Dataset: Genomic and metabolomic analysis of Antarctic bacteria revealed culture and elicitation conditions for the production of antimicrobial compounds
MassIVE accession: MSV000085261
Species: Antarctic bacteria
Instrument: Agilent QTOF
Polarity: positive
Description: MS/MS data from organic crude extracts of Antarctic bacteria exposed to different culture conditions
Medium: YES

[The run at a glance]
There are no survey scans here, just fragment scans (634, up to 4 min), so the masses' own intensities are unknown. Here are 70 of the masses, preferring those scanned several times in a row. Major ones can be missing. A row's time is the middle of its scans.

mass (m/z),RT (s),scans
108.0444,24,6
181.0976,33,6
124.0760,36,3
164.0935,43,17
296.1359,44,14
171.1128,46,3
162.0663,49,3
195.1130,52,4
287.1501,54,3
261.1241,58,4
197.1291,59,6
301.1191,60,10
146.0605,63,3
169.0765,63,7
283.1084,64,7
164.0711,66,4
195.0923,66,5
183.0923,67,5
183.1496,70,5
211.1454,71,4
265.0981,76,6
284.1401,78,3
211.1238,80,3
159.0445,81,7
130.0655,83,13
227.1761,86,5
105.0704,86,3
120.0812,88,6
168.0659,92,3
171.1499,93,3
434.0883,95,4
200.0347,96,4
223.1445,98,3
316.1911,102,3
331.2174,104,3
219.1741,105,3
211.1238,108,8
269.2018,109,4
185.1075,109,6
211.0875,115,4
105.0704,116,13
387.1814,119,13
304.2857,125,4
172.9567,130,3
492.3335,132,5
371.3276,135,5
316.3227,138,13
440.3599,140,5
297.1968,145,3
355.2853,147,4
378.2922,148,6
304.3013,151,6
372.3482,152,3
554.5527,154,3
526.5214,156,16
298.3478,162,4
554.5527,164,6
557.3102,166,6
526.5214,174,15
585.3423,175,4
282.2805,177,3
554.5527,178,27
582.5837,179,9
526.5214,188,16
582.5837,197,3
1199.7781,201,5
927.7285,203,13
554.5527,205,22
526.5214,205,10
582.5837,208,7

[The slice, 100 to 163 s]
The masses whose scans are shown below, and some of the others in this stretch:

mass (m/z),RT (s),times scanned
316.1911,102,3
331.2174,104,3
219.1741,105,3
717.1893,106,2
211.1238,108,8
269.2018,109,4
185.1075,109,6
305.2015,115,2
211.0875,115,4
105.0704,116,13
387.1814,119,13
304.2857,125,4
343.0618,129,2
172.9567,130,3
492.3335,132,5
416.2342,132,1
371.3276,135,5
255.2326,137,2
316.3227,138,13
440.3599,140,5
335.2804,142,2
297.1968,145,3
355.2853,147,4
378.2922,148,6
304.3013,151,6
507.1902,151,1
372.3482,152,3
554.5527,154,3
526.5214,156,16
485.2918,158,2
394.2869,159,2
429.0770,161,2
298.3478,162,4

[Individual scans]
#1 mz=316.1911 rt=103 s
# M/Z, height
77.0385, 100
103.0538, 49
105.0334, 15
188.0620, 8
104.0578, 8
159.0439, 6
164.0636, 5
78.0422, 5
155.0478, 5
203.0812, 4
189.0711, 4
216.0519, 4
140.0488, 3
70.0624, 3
Tentative composition C19H26NO3+. The call may need more than this one scan.
Assigned peaks: m/z 77.0385 C6H5+; m/z 103.0538 C8H7+; m/z 105.0334 C7H5O+; m/z 155.0478 C11H7O+ (C8H19NO2 lost); m/z 159.0439 C10H7O2+ (C9H19NO lost)

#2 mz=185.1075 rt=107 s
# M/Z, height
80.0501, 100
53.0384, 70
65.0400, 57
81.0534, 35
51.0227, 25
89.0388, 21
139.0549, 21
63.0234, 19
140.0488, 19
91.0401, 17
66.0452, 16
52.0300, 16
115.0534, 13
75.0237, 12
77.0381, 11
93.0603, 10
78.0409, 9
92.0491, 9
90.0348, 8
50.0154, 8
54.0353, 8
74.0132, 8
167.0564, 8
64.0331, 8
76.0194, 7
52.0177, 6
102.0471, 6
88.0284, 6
Likely formula C12H12N2 ([M+H]+, ion C12H13N2+).
Assigned peaks: m/z 51.0227 C4H3+ (C8H10N2 lost); m/z 52.0177 C3H2N+ (C9H11N lost); m/z 53.0384 C4H5+ (C8H8N2 lost); m/z 54.0353 C3H4N+ (C9H9N lost); m/z 63.0234 C5H3+ (C7H10N2 lost); m/z 65.0400 C5H5+ (C7H8N2 lost); m/z 77.0381 C6H5+ (C6H8N2 lost); m/z 80.0501 C5H6N+ (C7H7N lost); m/z 89.0388 C7H5+ (C5H8N2 lost); m/z 90.0348 C6H4N+ (C6H9N lost); m/z 92.0491 C6H6N+ (C6H7N lost); m/z 115.0534 C9H7+ (C3H6N2 lost); m/z 139.0549 C11H7+ (CH6N2 lost); m/z 140.0488 C10H6N+ (C2H7N lost)

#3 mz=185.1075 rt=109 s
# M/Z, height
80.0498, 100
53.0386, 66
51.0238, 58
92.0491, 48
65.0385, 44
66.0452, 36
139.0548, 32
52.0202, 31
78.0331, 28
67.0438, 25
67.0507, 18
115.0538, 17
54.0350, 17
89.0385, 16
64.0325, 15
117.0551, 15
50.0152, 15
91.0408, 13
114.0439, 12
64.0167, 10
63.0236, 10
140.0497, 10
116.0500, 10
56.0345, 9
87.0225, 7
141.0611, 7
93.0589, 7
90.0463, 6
Likely formula C12H12N2 ([M+H]+, ion C12H13N2+).
Assigned peaks: m/z 51.0238 C4H3+ (C8H10N2 lost); m/z 53.0386 C4H5+ (C8H8N2 lost); m/z 54.0350 C3H4N+ (C9H9N lost); m/z 63.0236 C5H3+ (C7H10N2 lost); m/z 64.0167 C4H2N+ (C8H11N lost); m/z 65.0385 C5H5+ (C7H8N2 lost); m/z 78.0331 C5H4N+ (C7H9N lost); m/z 80.0498 C5H6N+ (C7H7N lost); m/z 89.0385 C7H5+ (C5H8N2 lost); m/z 92.0491 C6H6N+ (C6H7N lost); m/z 115.0538 C9H7+ (C3H6N2 lost); m/z 116.0500 C8H6N+ (C4H7N lost); m/z 139.0548 C11H7+ (CH6N2 lost); m/z 140.0497 C10H6N+ (C2H7N lost)

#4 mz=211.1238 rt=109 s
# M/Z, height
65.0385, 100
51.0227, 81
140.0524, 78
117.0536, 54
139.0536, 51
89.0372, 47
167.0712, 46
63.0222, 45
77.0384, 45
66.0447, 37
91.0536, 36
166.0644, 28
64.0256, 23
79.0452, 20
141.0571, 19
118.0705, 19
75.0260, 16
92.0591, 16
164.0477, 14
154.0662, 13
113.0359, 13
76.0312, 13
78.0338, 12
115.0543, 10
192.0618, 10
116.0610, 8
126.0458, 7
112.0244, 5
The ion is C14H15N2+.
Assigned peaks: m/z 51.0227 C4H3+ (C10H12N2 lost); m/z 63.0222 C5H3+ (C9H12N2 lost); m/z 65.0385 C5H5+ (C9H10N2 lost); m/z 77.0384 C6H5+ (C8H10N2 lost); m/z 78.0338 C5H4N+ (C9H11N lost); m/z 89.0372 C7H5+ (C7H10N2 lost); m/z 91.0536 C7H7+ (C7H8N2 lost); m/z 115.0543 C9H7+ (C5H8N2 lost); m/z 139.0536 C11H7+ (C3H8N2 lost); m/z 154.0662 C11H8N+ (C3H7N lost); m/z 166.0644 C12H8N+ (C2H7N lost)

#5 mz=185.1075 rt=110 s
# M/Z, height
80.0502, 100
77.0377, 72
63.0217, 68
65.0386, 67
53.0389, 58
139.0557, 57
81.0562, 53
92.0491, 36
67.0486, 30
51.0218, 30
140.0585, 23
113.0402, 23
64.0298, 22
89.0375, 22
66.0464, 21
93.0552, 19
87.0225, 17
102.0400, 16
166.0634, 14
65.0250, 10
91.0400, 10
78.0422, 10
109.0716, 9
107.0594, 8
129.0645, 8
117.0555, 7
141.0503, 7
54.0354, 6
Likely formula C12H12N2 ([M+H]+, ion C12H13N2+).
Assigned peaks: m/z 51.0218 C4H3+ (C8H10N2 lost); m/z 53.0389 C4H5+ (C8H8N2 lost); m/z 63.0217 C5H3+ (C7H10N2 lost); m/z 65.0386 C5H5+ (C7H8N2 lost); m/z 77.0377 C6H5+ (C6H8N2 lost); m/z 80.0502 C5H6N+ (C7H7N lost); m/z 89.0375 C7H5+ (C5H8N2 lost); m/z 92.0491 C6H6N+ (C6H7N lost); m/z 107.0594 C6H7N2+ (C6H6 lost)

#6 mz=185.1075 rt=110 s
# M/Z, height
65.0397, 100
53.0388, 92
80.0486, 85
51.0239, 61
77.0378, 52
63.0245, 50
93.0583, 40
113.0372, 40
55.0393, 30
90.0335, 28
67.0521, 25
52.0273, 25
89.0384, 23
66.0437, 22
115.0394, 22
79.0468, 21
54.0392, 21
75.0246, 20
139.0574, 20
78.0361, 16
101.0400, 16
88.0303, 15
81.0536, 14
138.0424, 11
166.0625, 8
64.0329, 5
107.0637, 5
Likely formula C12H12N2 ([M+H]+, ion C12H13N2+).
Assigned peaks: m/z 51.0239 C4H3+ (C8H10N2 lost); m/z 53.0388 C4H5+ (C8H8N2 lost); m/z 65.0397 C5H5+ (C7H8N2 lost); m/z 77.0378 C6H5+ (C6H8N2 lost); m/z 80.0486 C5H6N+ (C7H7N lost); m/z 89.0384 C7H5+ (C5H8N2 lost); m/z 90.0335 C6H4N+ (C6H9N lost); m/z 113.0372 C9H5+ (C3H8N2 lost)

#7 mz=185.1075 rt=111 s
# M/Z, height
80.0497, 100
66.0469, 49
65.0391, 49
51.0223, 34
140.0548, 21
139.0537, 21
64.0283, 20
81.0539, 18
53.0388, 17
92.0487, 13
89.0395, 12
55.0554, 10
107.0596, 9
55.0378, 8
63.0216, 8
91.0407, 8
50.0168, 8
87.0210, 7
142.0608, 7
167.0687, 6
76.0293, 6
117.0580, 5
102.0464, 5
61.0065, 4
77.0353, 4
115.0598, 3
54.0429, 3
Likely formula C12H12N2 ([M+H]+, ion C12H13N2+).
Assigned peaks: m/z 51.0223 C4H3+ (C8H10N2 lost); m/z 53.0388 C4H5+ (C8H8N2 lost); m/z 55.0554 C4H7+ (C8H6N2 lost); m/z 63.0216 C5H3+ (C7H10N2 lost); m/z 65.0391 C5H5+ (C7H8N2 lost); m/z 80.0497 C5H6N+ (C7H7N lost); m/z 89.0395 C7H5+ (C5H8N2 lost); m/z 92.0487 C6H6N+ (C6H7N lost); m/z 107.0596 C6H7N2+ (C6H6 lost); m/z 139.0537 C11H7+ (CH6N2 lost)

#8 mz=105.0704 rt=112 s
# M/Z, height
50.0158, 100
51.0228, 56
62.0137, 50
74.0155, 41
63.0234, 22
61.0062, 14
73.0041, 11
The ion is C8H9+.
Assigned peaks: m/z 51.0228 C4H3+ (C4H6 lost); m/z 63.0234 C5H3+ (C3H6 lost)

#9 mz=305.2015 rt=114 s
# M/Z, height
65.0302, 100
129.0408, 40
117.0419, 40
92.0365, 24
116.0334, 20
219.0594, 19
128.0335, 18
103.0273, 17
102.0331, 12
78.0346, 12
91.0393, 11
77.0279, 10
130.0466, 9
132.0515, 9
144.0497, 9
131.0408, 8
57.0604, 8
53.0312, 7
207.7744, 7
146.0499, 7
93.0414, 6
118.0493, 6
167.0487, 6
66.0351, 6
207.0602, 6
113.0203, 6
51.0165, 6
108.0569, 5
Unassigned.

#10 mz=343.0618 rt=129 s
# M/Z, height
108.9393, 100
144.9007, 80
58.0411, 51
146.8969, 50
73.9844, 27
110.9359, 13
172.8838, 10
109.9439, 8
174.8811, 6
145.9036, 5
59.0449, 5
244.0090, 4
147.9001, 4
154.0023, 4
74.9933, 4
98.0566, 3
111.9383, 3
Reads as inorganic or metal-containing ion.

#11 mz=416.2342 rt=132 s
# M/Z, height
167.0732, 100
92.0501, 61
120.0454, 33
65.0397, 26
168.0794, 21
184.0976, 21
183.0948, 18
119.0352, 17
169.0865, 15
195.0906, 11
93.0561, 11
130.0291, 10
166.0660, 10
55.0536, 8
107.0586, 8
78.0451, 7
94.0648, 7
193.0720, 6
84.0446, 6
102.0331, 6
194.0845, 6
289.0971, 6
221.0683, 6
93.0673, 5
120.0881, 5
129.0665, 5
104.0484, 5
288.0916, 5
Likely formula C26H29N3O2 ([M+H]+, ion C26H30N3O2+).
Assigned peaks: m/z 55.0536 C4H7+; m/z 65.0397 C5H5+; m/z 84.0446 C4H6NO+; m/z 92.0501 C6H6N+; m/z 94.0648 C6H8N+; m/z 102.0331 C7H4N+; m/z 104.0484 C7H6N+; m/z 107.0586 C6H7N2+; m/z 120.0454 C7H6NO+; m/z 129.0665 C5H9N2O2+; m/z 166.0660 C12H8N+; m/z 195.0906 C13H11N2+; m/z 221.0683 C14H9N2O+ (C12H21NO lost); m/z 289.0971 C18H13N2O2+ (C8H17N lost)

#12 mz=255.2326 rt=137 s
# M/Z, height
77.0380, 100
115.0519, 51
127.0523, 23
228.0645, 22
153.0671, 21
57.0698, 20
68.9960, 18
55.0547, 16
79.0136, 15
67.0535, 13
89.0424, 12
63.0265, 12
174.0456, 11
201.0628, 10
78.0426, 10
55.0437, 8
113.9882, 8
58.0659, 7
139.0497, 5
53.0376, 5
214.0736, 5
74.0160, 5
By mass alone: 57.0698 C4H9+, 55.0547 C4H7+.

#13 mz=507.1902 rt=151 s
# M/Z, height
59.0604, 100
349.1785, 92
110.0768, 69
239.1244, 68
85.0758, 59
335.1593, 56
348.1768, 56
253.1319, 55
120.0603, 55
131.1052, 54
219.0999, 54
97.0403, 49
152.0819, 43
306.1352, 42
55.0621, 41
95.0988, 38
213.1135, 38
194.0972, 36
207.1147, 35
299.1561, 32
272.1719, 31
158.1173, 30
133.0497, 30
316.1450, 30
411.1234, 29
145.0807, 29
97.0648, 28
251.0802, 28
By mass alone: 97.0403 C4H5N2O+, 85.0758 C4H9N2+, 59.0604 C2H7N2+.

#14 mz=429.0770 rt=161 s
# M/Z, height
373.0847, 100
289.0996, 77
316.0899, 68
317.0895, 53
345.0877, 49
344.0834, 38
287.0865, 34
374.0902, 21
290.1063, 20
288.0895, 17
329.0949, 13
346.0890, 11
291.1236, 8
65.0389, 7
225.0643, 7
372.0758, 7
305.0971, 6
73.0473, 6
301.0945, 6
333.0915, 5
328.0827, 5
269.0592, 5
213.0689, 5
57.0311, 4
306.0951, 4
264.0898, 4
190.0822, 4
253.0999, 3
By mass alone: 65.0389 C5H5+. Ranked ion formulas (unconfirmed): C17H21N2O7S2+, score 0.09.

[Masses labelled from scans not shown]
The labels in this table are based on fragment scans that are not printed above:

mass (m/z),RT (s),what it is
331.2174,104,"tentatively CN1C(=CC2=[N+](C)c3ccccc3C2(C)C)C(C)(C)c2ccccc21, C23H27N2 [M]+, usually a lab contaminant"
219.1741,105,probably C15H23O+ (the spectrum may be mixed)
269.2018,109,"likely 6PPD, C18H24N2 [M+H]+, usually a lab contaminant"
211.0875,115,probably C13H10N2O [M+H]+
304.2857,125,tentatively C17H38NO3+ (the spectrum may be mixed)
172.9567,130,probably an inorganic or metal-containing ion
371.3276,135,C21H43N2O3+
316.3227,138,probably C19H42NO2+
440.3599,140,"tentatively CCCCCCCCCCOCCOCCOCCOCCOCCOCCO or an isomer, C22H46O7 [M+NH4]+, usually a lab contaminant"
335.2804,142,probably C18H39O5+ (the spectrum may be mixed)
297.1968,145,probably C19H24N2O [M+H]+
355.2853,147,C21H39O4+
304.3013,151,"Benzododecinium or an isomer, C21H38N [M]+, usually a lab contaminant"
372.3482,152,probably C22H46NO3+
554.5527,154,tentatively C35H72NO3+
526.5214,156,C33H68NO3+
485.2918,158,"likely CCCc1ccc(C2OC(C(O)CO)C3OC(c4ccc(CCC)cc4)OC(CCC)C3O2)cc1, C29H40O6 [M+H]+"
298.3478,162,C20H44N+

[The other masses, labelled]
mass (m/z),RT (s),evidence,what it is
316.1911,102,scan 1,tentatively C19H26NO3+
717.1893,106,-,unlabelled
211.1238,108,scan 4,C14H15N2+
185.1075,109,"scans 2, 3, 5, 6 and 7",probably C12H12N2 [M+H]+
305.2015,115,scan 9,unlabelled
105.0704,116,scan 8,C8H9+
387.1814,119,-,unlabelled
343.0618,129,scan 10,probably an inorganic or metal-containing ion
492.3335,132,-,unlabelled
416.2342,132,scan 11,probably C26H29N3O2 [M+H]+
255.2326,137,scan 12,unlabelled
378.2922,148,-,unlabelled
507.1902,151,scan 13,unlabelled
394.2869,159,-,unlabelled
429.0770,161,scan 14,unlabelled